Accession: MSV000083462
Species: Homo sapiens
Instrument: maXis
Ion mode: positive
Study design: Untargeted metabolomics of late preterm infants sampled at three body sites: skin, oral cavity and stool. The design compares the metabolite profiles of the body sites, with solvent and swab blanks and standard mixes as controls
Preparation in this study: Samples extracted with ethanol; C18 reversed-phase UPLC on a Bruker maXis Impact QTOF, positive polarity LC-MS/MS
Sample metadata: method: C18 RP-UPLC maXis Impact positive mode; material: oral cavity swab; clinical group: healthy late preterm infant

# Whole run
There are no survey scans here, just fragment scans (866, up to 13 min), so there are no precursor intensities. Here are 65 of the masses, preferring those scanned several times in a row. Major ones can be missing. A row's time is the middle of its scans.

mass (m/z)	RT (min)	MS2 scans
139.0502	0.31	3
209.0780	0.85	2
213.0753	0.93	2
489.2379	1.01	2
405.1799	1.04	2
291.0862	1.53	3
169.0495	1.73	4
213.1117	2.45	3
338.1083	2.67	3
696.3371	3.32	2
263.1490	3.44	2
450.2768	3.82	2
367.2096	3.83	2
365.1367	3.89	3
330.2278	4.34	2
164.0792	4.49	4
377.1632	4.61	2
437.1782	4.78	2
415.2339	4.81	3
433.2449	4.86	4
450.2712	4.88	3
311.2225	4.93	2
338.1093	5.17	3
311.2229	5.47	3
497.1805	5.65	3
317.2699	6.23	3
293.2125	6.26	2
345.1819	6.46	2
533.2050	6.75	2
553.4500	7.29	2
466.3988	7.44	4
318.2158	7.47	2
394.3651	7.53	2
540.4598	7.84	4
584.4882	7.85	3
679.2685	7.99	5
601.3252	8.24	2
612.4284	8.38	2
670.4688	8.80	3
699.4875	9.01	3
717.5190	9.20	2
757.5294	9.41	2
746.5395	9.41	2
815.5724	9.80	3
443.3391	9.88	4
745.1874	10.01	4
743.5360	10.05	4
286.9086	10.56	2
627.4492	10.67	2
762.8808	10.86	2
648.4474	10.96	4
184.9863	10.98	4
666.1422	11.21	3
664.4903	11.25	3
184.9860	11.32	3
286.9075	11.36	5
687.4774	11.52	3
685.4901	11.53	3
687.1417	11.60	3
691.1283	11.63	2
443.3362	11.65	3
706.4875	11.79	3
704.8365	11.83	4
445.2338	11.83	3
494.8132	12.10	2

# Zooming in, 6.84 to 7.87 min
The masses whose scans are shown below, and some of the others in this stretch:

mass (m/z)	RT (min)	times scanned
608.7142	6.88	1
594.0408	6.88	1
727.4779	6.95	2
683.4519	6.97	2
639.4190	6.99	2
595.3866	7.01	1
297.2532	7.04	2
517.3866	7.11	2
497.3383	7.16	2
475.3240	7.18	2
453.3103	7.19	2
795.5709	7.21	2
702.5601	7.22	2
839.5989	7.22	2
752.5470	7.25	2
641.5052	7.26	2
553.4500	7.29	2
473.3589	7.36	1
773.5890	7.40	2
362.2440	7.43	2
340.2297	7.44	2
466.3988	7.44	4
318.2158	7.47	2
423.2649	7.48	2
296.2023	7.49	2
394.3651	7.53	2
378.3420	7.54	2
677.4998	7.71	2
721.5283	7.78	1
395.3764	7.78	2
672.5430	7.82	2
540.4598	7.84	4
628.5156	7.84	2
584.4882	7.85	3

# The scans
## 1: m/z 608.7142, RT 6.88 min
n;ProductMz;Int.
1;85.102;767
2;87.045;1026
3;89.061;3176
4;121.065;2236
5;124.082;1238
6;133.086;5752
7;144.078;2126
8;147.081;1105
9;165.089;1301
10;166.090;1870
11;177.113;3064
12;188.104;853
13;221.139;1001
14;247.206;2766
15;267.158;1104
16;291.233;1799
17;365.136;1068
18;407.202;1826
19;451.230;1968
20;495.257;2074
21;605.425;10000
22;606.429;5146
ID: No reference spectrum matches. Formula: undetermined. By mass alone: 89.061 C4H9O2+, 87.045 C4H7O2+, 85.102 C6H13+. Commonly read as 89.061 (polyethylene glycol unit), though other structures fit.

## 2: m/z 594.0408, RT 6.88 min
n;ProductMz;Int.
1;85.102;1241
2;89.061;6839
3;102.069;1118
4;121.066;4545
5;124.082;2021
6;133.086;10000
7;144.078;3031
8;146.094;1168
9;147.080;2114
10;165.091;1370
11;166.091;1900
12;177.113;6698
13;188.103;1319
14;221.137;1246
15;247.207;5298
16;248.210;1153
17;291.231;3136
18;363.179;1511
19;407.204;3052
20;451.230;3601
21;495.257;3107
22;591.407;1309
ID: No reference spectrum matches. Formula: undetermined. By mass alone: 89.061 C4H9O2+, 85.102 C6H13+. Commonly read as 89.061 (polyethylene glycol unit), though other structures fit.

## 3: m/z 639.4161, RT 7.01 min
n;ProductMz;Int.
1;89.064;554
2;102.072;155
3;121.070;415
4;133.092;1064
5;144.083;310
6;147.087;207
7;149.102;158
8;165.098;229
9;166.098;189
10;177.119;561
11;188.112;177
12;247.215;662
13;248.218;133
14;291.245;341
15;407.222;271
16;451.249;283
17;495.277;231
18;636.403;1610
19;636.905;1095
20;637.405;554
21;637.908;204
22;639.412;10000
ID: Tentative composition C33H60NaO10+. This scan alone may not settle the call.

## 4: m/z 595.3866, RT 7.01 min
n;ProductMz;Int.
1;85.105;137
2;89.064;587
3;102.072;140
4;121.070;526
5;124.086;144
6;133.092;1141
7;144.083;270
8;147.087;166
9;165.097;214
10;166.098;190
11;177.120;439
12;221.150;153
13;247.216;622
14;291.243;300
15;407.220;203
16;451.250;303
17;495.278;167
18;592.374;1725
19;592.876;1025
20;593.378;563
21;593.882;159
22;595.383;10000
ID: Tentative composition C31H56NaO9+. This scan alone may not settle the call.

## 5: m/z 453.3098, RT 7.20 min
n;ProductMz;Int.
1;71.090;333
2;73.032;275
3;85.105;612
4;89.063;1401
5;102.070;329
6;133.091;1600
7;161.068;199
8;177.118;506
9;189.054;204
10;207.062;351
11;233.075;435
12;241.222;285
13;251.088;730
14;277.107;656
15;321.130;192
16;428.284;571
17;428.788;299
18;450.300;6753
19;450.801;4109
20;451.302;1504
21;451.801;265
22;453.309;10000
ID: Tentative composition C22H45O9+. The call may need more than this one scan. Much of the strong signal is not assigned to this ion.

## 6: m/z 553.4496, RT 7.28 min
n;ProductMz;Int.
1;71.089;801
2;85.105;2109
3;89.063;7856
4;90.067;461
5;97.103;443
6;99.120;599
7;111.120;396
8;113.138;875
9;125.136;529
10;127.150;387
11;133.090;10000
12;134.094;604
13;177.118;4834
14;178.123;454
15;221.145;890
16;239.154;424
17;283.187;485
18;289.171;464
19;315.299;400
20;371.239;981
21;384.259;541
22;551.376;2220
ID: Tentative composition C28H61N2O8+. Another ion of the same compound would help confirm this. Much of the strong signal is not assigned to this ion.

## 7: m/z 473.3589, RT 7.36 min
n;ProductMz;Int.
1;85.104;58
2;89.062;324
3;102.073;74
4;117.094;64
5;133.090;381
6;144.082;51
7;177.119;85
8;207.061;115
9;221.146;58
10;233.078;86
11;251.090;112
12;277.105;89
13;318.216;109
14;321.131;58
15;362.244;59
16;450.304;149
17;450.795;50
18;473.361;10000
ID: Tentative composition C30H49O4+. This scan alone may not settle the call.

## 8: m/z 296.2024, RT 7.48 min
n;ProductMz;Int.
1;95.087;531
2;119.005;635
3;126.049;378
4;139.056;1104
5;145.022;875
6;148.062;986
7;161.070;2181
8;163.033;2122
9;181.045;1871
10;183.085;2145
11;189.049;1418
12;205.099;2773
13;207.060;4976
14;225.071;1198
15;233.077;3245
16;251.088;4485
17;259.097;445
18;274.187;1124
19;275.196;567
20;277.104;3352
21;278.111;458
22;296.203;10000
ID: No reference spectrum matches. Formula: undetermined. By mass alone: 95.087 C7H11+.

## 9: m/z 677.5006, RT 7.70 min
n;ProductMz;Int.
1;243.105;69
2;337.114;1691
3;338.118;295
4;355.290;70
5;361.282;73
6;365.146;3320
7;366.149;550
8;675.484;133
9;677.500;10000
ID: Tentative composition C40H69O8+. Another ion of the same compound would help confirm this.

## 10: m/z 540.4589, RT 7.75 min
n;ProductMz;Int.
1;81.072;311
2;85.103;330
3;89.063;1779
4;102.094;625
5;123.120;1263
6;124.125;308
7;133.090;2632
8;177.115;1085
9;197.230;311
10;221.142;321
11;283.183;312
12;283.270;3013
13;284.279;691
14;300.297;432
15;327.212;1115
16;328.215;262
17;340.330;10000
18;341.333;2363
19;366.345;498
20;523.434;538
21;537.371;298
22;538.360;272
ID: Tentative composition C32H62NO5+. This scan alone may not settle the call. Estimated probability 0.68.
Annotated peaks:
  523.434 C32H59O5+ (loss of NH3)

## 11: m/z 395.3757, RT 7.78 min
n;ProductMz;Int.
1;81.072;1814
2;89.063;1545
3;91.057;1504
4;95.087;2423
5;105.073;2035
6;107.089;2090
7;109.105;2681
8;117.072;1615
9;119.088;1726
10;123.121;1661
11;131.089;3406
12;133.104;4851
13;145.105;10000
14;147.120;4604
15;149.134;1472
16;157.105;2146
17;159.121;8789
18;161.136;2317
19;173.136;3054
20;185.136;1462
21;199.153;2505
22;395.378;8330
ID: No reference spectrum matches. Formula: undetermined. By mass alone: 149.134 C11H17+, 95.087 C7H11+.

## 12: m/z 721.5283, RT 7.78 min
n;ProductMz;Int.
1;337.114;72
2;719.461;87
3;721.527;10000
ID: Tentative composition C40H74NaO9+. Another ion of the same compound would help confirm this.

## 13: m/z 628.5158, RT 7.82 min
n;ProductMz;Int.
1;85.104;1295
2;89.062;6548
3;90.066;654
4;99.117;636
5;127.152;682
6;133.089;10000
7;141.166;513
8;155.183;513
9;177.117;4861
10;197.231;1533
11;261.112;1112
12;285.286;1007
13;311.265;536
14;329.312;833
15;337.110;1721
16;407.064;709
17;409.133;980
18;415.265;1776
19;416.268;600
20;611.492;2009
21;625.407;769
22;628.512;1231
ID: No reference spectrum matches. Formula: undetermined. Precursor loses NH3 to 611.492. By mass alone: 99.117 C7H15+.

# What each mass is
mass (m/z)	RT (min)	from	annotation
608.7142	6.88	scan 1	unlabelled
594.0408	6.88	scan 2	unlabelled
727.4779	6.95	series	probably an ethoxylated polymer, in a series 44.026 Da apart in neutral mass
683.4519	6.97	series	probably an ethoxylated polymer, in a series 44.026 Da apart in neutral mass
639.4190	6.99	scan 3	tentatively C33H60NaO10+
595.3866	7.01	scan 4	tentatively C31H56NaO9+
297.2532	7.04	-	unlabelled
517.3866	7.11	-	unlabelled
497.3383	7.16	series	probably an ethoxylated polymer, in a series 44.026 Da apart in neutral mass
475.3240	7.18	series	probably an ethoxylated polymer, in a series 44.026 Da apart in neutral mass
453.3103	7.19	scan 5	tentatively C22H45O9+ (the spectrum may be mixed), in a PEG-type series, so probably a contaminant
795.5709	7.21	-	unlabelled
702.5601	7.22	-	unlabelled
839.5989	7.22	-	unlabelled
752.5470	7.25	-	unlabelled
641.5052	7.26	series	probably an ethoxylated polymer, in a series 44.026 Da apart in neutral mass
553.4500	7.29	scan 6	tentatively C28H61N2O8+ (the spectrum may be mixed)
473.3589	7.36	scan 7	tentatively C30H49O4+
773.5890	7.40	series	probably an ethoxylated polymer, in a series 44.026 Da apart in neutral mass
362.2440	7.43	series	probably an ethoxylated polymer, in a series 44.026 Da apart in neutral mass
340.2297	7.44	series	probably an ethoxylated polymer, in a series 44.026 Da apart in neutral mass
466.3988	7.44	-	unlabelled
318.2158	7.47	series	probably an ethoxylated polymer, in a series 44.026 Da apart in neutral mass
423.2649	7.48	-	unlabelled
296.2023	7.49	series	probably an ethoxylated polymer, in a series 44.026 Da apart in neutral mass
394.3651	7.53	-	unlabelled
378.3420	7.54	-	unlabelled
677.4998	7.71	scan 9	tentatively C40H69O8+
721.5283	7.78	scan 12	tentatively C40H74NaO9+
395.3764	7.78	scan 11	unlabelled
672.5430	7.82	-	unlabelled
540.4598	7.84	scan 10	tentatively C32H62NO5+
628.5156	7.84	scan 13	unlabelled
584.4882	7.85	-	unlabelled